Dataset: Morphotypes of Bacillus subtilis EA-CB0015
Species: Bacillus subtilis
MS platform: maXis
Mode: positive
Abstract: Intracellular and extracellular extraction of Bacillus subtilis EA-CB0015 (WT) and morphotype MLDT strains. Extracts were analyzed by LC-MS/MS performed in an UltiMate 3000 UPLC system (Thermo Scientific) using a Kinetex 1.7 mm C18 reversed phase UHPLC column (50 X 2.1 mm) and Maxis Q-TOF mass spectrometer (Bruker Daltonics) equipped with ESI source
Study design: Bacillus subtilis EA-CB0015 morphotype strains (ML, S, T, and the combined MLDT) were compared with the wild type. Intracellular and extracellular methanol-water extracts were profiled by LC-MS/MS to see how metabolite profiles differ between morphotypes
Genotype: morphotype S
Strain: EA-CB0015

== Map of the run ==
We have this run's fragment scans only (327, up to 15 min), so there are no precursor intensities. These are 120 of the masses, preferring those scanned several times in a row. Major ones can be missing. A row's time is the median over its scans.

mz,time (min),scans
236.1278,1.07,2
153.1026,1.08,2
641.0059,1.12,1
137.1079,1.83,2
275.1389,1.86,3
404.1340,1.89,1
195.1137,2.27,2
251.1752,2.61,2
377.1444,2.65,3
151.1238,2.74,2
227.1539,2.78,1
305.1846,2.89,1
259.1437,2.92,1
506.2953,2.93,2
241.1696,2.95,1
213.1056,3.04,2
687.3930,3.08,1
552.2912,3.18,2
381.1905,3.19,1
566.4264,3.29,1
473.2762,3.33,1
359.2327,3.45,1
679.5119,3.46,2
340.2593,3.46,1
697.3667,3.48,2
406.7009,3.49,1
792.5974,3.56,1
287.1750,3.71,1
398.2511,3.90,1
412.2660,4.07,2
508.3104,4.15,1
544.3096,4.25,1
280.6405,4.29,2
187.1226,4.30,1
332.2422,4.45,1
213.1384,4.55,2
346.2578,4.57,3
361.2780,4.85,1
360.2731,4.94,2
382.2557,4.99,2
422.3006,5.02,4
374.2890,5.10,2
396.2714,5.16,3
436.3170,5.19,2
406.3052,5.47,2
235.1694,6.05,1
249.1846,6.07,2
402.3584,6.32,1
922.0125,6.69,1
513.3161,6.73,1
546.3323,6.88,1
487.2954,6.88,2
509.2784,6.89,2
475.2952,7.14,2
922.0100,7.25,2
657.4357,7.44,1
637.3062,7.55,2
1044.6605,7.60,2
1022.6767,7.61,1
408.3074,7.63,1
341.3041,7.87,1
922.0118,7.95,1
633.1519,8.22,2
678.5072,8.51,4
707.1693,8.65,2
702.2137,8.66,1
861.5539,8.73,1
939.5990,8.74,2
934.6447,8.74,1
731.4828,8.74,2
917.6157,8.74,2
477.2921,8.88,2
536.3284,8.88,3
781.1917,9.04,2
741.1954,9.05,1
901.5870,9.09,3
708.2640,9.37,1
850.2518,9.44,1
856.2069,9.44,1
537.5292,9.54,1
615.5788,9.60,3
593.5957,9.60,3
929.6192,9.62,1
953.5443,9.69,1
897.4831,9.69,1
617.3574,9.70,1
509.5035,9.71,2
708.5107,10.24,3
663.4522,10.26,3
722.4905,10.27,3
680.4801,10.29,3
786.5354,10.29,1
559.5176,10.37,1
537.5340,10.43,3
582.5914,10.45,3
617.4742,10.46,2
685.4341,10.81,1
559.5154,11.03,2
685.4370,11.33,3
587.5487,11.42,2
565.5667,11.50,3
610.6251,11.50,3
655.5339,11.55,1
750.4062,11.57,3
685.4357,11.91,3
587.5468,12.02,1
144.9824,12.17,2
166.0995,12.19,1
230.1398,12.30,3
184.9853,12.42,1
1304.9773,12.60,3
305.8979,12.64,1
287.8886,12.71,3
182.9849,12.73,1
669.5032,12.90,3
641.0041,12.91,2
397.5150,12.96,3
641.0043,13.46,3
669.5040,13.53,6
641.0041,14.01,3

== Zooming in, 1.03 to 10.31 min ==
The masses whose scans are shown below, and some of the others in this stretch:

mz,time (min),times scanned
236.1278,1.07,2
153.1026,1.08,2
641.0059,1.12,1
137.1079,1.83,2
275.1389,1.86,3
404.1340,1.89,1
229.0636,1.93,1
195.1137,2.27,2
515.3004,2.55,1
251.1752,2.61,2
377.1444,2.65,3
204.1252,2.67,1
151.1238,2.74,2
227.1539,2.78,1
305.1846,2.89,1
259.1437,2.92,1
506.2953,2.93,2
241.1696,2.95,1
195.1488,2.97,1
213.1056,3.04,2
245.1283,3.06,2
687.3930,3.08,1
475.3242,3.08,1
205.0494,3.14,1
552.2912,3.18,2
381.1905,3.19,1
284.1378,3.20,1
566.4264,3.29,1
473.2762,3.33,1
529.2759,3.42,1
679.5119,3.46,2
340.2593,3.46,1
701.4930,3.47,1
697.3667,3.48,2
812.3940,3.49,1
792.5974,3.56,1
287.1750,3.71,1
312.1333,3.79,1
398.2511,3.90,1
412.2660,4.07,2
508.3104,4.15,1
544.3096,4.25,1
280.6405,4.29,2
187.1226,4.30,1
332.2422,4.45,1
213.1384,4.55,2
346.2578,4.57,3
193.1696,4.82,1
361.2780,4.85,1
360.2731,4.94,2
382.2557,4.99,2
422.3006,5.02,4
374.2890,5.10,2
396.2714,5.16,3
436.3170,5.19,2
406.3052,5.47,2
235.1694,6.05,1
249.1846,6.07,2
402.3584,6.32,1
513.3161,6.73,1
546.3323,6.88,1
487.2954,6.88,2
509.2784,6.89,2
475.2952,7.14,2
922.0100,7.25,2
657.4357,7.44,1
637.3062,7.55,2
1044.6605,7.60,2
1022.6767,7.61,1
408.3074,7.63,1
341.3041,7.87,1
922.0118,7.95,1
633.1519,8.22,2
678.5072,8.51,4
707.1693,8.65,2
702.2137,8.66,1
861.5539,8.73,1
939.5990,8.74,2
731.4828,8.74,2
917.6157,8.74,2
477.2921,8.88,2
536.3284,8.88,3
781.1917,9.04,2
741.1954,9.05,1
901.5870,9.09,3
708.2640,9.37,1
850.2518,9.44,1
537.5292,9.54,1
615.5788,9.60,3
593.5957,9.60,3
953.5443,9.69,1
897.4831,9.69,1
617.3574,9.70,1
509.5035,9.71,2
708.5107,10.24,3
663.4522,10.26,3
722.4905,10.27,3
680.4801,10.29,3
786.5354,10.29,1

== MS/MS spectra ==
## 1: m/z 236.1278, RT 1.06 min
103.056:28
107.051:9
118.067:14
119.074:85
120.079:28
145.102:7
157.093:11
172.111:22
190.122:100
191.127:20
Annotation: Likely formula C13H17NO3 ([M+H]+, ion C13H18NO3+). Estimated probability 0.92.
Candidates for C13H17NO3 [M+H]+, with the chance of each: CC(=O)C(C)NC(Cc1ccccc1)C(=O)O (in silico) (19%) | none of these (81%)

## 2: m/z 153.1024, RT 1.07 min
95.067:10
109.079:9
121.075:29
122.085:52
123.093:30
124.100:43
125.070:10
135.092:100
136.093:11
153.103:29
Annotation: Likely formula C8H12N2O ([M+H]+, ion C8H13N2O+). Estimated probability 0.91.

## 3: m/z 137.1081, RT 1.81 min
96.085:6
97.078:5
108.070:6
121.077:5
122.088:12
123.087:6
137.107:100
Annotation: The ion is C8H13N2+.

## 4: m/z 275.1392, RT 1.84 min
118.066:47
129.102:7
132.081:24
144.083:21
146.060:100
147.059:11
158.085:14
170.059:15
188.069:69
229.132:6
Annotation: [M+H]+ of C15H18N2O3; a weak lead is 3-(1H-indol-3-yl)-2-(2-methylpropanamido)propanoic acid, CC(C)C(=O)NC(Cc1c[nH]c2ccccc12)C(=O)O or something close to it. Estimated probability 0.52.

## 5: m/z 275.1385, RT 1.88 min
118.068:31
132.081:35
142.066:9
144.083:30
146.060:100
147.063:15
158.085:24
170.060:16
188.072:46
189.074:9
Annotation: [M+H]+ of C15H18N2O3; a weak lead is 3-(1H-indol-3-yl)-2-(2-methylpropanamido)propanoic acid, CC(C)C(=O)NC(Cc1c[nH]c2ccccc12)C(=O)O or something close to it. Estimated probability 0.52.

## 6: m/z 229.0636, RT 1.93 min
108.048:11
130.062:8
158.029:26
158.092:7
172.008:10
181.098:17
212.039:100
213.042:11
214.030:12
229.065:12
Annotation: Tentative composition C9H13N2O3S+. Estimated probability 0.57.

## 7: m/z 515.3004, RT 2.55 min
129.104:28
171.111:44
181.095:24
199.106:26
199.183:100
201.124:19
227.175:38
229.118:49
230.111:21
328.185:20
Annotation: No confident match or formula.

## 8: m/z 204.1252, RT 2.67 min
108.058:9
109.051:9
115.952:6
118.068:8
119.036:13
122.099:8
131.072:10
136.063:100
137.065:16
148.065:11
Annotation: Likely formula C10H13N5 ([M+H]+, ion C10H14N5+). Estimated probability 0.95. Class: Imidazopyrimidines.

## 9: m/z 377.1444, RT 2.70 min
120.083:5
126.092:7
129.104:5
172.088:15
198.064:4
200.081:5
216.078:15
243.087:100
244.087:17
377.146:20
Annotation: Fragments: 244.087 C16H10N3+, 216.078 C11H10N3O2+, 200.081 C11H10N3O+, 172.088 C10H10N3+. Level 3: C17H20N4O6 | [M+H]+ | Riboflavin or isomer | Cc1cc2nc3c(=O)[nH]c(=O)nc-3n(CC(O)C(O)C(O)CO)c2cc1C. (Organoheterocyclic compounds / Pteridines and derivatives)

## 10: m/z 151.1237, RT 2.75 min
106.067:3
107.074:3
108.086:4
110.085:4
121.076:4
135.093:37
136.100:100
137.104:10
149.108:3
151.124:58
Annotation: Likely formula C9H14N2 ([M+H]+, ion C9H15N2+). Estimated probability 0.98. Class: Diazines.
Candidates for C9H14N2 [M+H]+, with the chance of each: 2-ethyl-3,5,6-trimethylpyrazine, CCc1nc(C)c(C)nc1C (15%) | 3,5-diethyl-2-methylpyrazine, CCc1cnc(C)c(CC)n1 (7%) | Diethylmethyl pyrazine, CCc1ncc(C)nc1CC (6%) | 2,5-diethyl-3-methylpyrazine, CCc1cnc(CC)c(C)n1 (4%) | none of these (68%)

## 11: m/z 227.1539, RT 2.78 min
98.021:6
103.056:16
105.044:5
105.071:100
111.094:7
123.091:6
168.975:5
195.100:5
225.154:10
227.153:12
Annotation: Likely formula C15H18N2 ([M+H]+, ion C15H19N2+). Estimated probability 0.94.

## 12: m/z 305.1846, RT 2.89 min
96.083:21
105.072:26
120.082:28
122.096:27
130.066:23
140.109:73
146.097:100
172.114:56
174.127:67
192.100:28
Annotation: Ranked ion formulas (unconfirmed): C17H25N2O3+ 0.87. Top candidate: [M+H]+ of C17H24N2O3. If C17H25N2O3+: fragments: 174.127 C12H16N+, 172.114 C12H14N+, 146.097 C10H12N+, 140.109 C8H14NO+, 122.096 C8H12N+, 120.082 C8H10N+.

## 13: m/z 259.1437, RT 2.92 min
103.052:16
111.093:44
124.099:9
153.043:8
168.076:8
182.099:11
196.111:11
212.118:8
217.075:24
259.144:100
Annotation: Tentative composition C15H19N2O2+. Estimated probability 0.59.

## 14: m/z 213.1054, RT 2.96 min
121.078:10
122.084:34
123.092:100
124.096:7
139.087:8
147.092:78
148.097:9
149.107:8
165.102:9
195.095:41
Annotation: Peaks explained: 195.095 C10H15N2S+, 165.102 C9H13N2O+, 147.092 C9H11N2+, 123.092 C7H11N2+. Likely formula C10H16N2OS ([M+H]+, ion C10H17N2OS+). Estimated probability 0.94. Class: Diazines.

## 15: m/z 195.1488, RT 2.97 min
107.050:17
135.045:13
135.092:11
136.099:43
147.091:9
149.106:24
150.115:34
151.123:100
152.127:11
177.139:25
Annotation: Assigned ions: 177.139 C11H17N2+, 151.123 C9H15N2+, 107.050 C7H7O+. The ion is C11H19N2O+. Estimated probability 0.99.

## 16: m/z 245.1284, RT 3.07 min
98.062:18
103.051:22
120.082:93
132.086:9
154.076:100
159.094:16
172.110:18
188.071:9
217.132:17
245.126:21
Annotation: Likely formula C14H16N2O2 ([M+H]+, ion C14H17N2O2+).

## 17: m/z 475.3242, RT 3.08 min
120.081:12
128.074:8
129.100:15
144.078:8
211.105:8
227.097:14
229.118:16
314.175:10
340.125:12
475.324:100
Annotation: Tentative composition C24H44N4NaO4+. This ion alone may not settle the call. Estimated probability 0.78.

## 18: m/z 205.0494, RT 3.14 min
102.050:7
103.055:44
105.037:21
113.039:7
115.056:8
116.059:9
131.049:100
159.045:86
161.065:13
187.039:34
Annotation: Mass differences fit H2O to 187.039, CH2O2 to 159.045, C2H2O3 to 131.049. Likely formula C11H8O4 ([M+H]+, ion C11H9O4+). A better scan would help confirm this. Estimated probability 0.84.

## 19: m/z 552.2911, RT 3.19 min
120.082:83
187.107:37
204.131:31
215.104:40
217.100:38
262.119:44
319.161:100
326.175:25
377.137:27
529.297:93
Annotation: Low-mass fragments fit 120.082 C8H10N+.

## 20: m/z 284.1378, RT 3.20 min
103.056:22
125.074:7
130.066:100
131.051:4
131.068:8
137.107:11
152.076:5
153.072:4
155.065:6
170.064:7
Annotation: [M+H]+ of C16H17N3O2; a weak lead is cyclo(L-Trp-L-Pro), O=C1NC(Cc2c[nH]c3ccccc23)C(=O)N2CCCC12 or something close to it. Estimated probability 0.58.

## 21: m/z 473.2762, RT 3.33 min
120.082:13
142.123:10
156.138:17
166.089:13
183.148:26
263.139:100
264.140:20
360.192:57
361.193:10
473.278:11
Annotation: Likely formula C25H36N4O5 ([M+H]+, ion C25H37N4O5+). Estimated probability 0.92. Class: Polypeptides. A better scan would help confirm this.
Candidates for C25H36N4O5 [M+H]+, with the chance of each: CCC(C)C(N)C(=O)N1CCCC1C(=O)N1CCCC1C(=O)NC(Cc1ccccc1)C(=O)O (in silico) (6%) | CC(C)CC(N)C(=O)N1CCCC1C(=O)N1CCCC1C(=O)NC(Cc1ccccc1)C(=O)O (in silico) (5%) | none of these (89%)

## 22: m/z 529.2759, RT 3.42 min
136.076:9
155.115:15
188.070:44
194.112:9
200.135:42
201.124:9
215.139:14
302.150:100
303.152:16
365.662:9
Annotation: Likely formula C26H36N6O6 ([M+H]+, ion C26H37N6O6+). A better scan would help confirm this. Estimated probability 0.93.
Candidates for C26H36N6O6 [M+H]+, with the chance of each: CCC(C)C(NC(=O)C(N)CC(N)=O)C(=O)N1CCCC1C(=O)NC(Cc1c[nH]c2ccccc12)C(=O)O (in silico) (12%) | CC(C)CC(NC(=O)C(N)CC(N)=O)C(=O)N1CCCC1C(=O)NC(Cc1c[nH]c2ccccc12)C(=O)O (in silico) (4%) | none of these (84%)

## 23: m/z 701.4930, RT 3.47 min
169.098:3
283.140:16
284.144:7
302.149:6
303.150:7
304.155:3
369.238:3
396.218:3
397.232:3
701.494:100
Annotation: Likely formula C18H33N3O3 ([2M+Na]+, ion C36H66N6NaO6+). This ion alone may not settle the call. Estimated probability 0.82.

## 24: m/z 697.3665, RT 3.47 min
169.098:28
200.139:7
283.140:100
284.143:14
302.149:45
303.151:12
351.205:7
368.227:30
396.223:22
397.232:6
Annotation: Likely formula C34H48N8O8 ([M+H]+, ion C34H49N8O8+). Estimated probability 0.98. Class: Polypeptides.
Candidates for C34H48N8O8 [M+H]+, with the chance of each: CCC(C)C(NC(=O)C(CC(N)=O)NC(=O)C(C)NC(=O)C1CCCN1)C(=O)N1CCCC1C(=O)NC(Cc1c[nH]c2ccccc12)C(=O)O (in silico) (17%) | none of these (83%)

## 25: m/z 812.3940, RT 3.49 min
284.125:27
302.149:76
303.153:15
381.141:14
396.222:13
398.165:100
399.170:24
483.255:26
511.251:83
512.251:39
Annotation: Likely formula C38H53N9O11 ([M+H]+, ion C38H54N9O11+). Estimated probability 0.76.

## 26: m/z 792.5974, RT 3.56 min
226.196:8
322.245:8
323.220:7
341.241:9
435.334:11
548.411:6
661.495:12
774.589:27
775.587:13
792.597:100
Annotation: Mass differences fit H2O to 774.589.

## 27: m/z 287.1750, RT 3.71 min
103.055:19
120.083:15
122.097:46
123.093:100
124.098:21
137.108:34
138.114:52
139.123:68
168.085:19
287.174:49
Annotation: Peaks explained: 139.123 C8H15N2+, 123.093 C7H11N2+. Likely formula C17H22N2O2 ([M+H]+, ion C17H23N2O2+). Estimated probability 0.94. Class: Carboxylic acids and derivatives.

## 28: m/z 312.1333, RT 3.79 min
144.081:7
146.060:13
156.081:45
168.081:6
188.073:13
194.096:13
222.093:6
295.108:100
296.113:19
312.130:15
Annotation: Fragment formulas: 295.108 C17H15N2O3+, 156.081 C11H10N+. The ion is C17H18N3O3+. Estimated probability 0.99.

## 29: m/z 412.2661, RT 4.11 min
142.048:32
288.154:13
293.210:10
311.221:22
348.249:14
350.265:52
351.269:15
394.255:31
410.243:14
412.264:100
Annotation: Mass differences fit H2O to 394.255, CH2O2 + H2O to 348.249. Ranked ion formulas (unconfirmed): C20H39NNaO6+ 0.26.

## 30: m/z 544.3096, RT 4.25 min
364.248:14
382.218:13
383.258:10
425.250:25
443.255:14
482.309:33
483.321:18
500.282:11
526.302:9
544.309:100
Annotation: Mass differences fit H2O to 526.302, C6H12O6 to 364.248. Tentative composition C25H47NNaO10+. This ion alone may not settle the call. Estimated probability 0.70.

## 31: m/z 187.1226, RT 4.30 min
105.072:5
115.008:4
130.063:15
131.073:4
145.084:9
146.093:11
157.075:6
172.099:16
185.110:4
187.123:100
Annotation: The ion is C12H15N2+.

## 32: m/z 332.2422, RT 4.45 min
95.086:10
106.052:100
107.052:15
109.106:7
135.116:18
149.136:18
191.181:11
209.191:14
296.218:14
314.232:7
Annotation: The ion is C17H34NO5+. Much of the strong signal is not assigned to this ion.

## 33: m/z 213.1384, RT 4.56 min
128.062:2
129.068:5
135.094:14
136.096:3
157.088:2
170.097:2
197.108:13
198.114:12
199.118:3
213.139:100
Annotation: The ion is C14H17N2+. A better scan would help confirm this.

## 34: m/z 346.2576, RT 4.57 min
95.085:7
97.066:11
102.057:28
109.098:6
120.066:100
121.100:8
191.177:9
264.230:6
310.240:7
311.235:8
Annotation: Likely formula C18H35NO5 ([M+H]+, ion C18H36NO5+). Estimated probability 0.82. Class: Carboxylic acids and derivatives.

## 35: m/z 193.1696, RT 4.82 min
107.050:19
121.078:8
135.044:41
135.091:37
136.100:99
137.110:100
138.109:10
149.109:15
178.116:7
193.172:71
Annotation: Tentative composition C12H21N2+. This spectrum alone may not be enough to confirm it.

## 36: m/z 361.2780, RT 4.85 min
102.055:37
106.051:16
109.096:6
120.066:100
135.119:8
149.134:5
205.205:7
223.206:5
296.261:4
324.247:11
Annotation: Low-mass fragments fit 149.134 C11H17+, 135.119 C10H15+, 120.066 C4H10NO3+, 102.055 C4H8NO2+.

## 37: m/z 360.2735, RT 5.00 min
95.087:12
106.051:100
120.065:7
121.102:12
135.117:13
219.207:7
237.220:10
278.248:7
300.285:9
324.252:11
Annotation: The ion is C19H38NO5+. Estimated probability 1.00.

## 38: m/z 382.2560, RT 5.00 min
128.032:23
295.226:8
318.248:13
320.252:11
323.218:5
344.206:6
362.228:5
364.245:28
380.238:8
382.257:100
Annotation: Mass differences fit H2O to 364.245. Tentative composition C19H37NNaO5+.

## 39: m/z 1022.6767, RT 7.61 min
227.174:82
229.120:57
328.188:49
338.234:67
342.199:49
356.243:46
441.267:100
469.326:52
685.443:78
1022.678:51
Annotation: [M+H]+ of C52H91N7O13. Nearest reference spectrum Surfactin B, CC(C)CCCCCCCCC1CC(=O)NC(CCC(=O)O)C(=O)NC(CC(C)C)C(=O)NC(CC(C)C)C(=O)NC(C(C)C)C(=O)NC(CC(=O)O)C(=O)NC(CC(C)C)C(=O)NC(CC(C)C)C(=O)O1; the fit is partial, so an isomer is as likely. Chain, branch and double-bond positions are not determined.

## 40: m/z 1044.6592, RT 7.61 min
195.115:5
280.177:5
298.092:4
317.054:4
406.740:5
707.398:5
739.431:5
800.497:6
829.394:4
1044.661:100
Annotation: Elutes with scan 39, and the two masses fit one molecule, C52H91N7O13, as [M+H]+ there and [M+Na]+ here. [M+Na]+ of C52H91N7O13; probably Surfactin B, CC(C)CCCCCCCCC1CC(=O)NC(CCC(=O)O)C(=O)NC(CC(C)C)C(=O)NC(CC(C)C)C(=O)NC(C(C)C)C(=O)NC(CC(=O)O)C(=O)NC(CC(C)C)C(=O)NC(CC(C)C)C(=O)O1 or a near isomer. A better scan would help confirm this. Estimated probability 0.77.
Candidates for C52H91N7O13 [M+Na]+, with the chance of each: Surfactin B, CC(C)CCCCCCCCC1CC(=O)NC(CCC(=O)O)C(=O)NC(CC(C)C)C(=O)NC(CC(C)C)C(=O)NC(C(C)C)C(=O)NC(CC(=O)O)C(=O)NC(CC(C)C)C(=O)NC(CC(C)C)C(=O)O1 (42%) | Surfactin, CCCCCCCCCCCC1CC(=O)NC(CCC(=O)O)C(=O)NC(CC(C)C)C(=O)NC(CC(C)C)C(=O)NC(C(C)C)C(=O)NC(CC(=O)O)C(=O)NC(CC(C)C)C(=O)NC(CC(C)C)C(=O)O1 (4%) | none of these (54%)

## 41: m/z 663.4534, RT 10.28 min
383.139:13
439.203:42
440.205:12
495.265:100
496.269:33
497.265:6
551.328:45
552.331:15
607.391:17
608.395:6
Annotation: Assigned ions: 607.391 C38H56O4P+, 551.328 C34H48O4P+, 495.265 C30H40O4P+, 439.203 C26H32O4P+, 383.139 C22H24O4P+. [M+H]+ of Tris(2,4-di-tert-butylphenyl)phosphate (C42H63O4P); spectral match. CC(C)(C)c1ccc(OP(=O)(Oc2ccc(C(C)(C)C)cc2C(C)(C)C)Oc2ccc(C(C)(C)C)cc2C(C)(C)C)c(C(C)(C)C)c1

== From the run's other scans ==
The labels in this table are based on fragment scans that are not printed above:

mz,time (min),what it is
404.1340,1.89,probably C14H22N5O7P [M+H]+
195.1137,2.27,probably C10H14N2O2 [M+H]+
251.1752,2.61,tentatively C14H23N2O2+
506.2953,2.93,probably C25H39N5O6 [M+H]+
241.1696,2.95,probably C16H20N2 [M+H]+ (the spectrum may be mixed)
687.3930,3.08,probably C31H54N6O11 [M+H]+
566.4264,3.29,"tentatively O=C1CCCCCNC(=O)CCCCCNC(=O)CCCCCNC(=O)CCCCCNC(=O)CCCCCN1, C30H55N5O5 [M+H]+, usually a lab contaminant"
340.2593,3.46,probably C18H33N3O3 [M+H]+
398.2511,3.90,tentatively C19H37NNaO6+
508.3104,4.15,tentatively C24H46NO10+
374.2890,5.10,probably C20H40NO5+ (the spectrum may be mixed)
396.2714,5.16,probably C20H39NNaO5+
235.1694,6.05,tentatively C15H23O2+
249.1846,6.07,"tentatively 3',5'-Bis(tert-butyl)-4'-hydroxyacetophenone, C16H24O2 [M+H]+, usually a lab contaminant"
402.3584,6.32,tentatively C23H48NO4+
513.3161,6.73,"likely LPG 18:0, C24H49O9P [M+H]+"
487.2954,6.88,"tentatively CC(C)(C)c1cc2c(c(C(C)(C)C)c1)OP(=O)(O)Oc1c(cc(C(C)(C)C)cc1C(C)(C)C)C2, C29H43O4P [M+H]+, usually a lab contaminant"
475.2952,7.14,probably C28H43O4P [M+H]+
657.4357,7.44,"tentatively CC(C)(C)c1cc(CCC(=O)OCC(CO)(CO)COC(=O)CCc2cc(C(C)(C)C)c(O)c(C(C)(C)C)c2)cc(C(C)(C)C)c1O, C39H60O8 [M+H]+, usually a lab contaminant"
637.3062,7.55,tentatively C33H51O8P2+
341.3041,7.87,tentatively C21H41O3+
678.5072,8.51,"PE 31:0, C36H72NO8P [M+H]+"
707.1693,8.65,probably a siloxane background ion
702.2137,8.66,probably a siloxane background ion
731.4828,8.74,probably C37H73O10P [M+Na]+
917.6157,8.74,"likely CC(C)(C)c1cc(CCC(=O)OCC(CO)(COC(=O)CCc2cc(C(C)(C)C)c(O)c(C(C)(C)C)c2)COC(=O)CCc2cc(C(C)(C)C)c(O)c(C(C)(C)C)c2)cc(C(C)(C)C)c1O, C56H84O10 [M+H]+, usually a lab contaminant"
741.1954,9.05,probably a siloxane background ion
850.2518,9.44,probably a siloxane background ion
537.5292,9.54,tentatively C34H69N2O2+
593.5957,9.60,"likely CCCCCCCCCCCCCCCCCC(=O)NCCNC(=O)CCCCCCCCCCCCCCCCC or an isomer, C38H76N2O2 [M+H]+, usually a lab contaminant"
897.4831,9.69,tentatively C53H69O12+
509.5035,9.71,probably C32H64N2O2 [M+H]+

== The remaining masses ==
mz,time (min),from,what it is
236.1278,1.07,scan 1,probably C13H17NO3 [M+H]+
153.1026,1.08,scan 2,probably C8H12N2O [M+H]+
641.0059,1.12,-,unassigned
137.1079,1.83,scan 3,probably C8H13N2+
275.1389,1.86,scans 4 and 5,"tentatively 3-(1H-indol-3-yl)-2-(2-methylpropanamido)propanoic acid or an isomer, C15H18N2O3 [M+H]+"
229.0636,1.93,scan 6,tentatively C9H13N2O3S+
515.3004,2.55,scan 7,unassigned
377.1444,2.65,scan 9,"tentatively Riboflavin or an isomer, C17H20N4O6 [M+H]+"
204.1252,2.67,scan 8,probably C10H13N5 [M+H]+
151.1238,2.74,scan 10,probably C9H14N2 [M+H]+
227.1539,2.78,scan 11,probably C15H18N2 [M+H]+
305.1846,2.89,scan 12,unassigned
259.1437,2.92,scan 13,tentatively C15H19N2O2+
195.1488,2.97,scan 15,C11H19N2O+
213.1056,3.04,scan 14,probably C10H16N2OS [M+H]+
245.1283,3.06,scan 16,probably C14H16N2O2 [M+H]+
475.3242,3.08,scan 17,tentatively C24H44N4NaO4+
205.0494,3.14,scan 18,probably C11H8O4 [M+H]+
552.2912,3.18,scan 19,unassigned
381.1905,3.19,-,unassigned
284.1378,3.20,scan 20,"tentatively cyclo(L-Trp-L-Pro) or an isomer, C16H17N3O2 [M+H]+"
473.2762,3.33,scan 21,probably C25H36N4O5 [M+H]+
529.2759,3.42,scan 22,probably C26H36N6O6 [M+H]+
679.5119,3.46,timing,probably [2M+H]+ of the molecule that gives 701.4930 (C18H33N3O3)
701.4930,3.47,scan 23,probably C18H33N3O3 [2M+Na]+
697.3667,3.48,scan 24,probably C34H48N8O8 [M+H]+
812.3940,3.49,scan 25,probably C38H53N9O11 [M+H]+
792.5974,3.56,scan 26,unassigned
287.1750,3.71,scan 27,probably C17H22N2O2 [M+H]+
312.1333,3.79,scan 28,C17H18N3O3+
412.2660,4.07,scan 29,unassigned
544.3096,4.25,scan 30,tentatively C25H47NNaO10+
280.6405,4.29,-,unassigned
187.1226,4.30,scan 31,probably C12H15N2+
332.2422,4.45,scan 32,probably C17H34NO5+ (the spectrum may be mixed)
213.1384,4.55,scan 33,probably C14H17N2+
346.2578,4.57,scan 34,probably C18H35NO5 [M+H]+
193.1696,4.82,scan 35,tentatively C12H21N2+
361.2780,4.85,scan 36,unassigned
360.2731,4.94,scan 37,C19H38NO5+
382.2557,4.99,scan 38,tentatively C19H37NNaO5+
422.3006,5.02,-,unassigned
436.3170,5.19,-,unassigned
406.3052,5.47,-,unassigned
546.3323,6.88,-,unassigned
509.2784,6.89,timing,"probably [M+Na]+ of the molecule that gives 487.2954 (C29H43O4P), usually a lab contaminant"
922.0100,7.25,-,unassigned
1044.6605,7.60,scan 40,"likely Surfactin B or an isomer, C52H91N7O13 [M+Na]+"
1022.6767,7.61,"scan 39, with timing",probably [M+H]+ of the molecule that gives 1044.6605 (likely Surfactin B or an isomer)
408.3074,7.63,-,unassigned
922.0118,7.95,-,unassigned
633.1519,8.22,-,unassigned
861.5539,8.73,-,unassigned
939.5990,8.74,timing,"probably [M+Na]+ of the molecule that gives 917.6157 (C56H84O10), usually a lab contaminant"
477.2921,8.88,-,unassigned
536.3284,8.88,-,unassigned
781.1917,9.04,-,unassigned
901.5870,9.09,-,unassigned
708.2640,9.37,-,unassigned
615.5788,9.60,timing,"probably [M+Na]+ of the molecule that gives 593.5957 (C38H76N2O2), usually a lab contaminant"
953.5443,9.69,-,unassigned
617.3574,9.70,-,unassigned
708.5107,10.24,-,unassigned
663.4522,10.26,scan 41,"putatively Tris(2,4-di-tert-butylphenyl)phosphate, C42H63O4P [M+H]+, usually a lab contaminant"
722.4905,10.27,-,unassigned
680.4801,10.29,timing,"probably [M+NH4]+ of the molecule that gives 663.4522 (putatively Tris(2,4-di-tert-butylphenyl)phosphate), usually a lab contaminant"
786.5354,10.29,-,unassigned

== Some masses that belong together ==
- At 3.47 min, 2 masses probably come from one molecule, C18H33N3O3: 701.4930 [2M+Na]+ and 679.5119 [2M+H]+.
- At 6.88 min, 2 masses probably come from one molecule, tentatively CC(C)(C)c1cc2c(c(C(C)(C)C)c1)OP(=O)(O)Oc1c(cc(C(C)(C)C)cc1C(C)(C)C)C2 (C29H43O4P), usually a lab contaminant: 487.2954 [M+H]+ and 509.2784 [M+Na]+.
- At 7.60 min, 2 masses probably come from one molecule, likely Surfactin B or an isomer (C52H91N7O13): 1044.6605 [M+Na]+ and 1022.6767 [M+H]+.
- At 8.74 min, 2 masses probably come from one molecule, likely CC(C)(C)c1cc(CCC(=O)OCC(CO)(COC(=O)CCc2cc(C(C)(C)C)c(O)c(C(C)(C)C)c2)COC(=O)CCc2cc(C(C)(C)C)c(O)c(C(C)(C)C)c2)cc(C(C)(C)C)c1O (C56H84O10), usually a lab contaminant: 917.6157 [M+H]+ and 939.5990 [M+Na]+.
- At 9.60 min, 2 masses probably come from one molecule, likely CCCCCCCCCCCCCCCCCC(=O)NCCNC(=O)CCCCCCCCCCCCCCCCC or an isomer (C38H76N2O2), usually a lab contaminant: 593.5957 [M+H]+ and 615.5788 [M+Na]+.
- At 10.26 min, 2 masses probably come from one molecule, putatively Tris(2,4-di-tert-butylphenyl)phosphate (C42H63O4P), usually a lab contaminant: 663.4522 [M+H]+ and 680.4801 [M+NH4]+.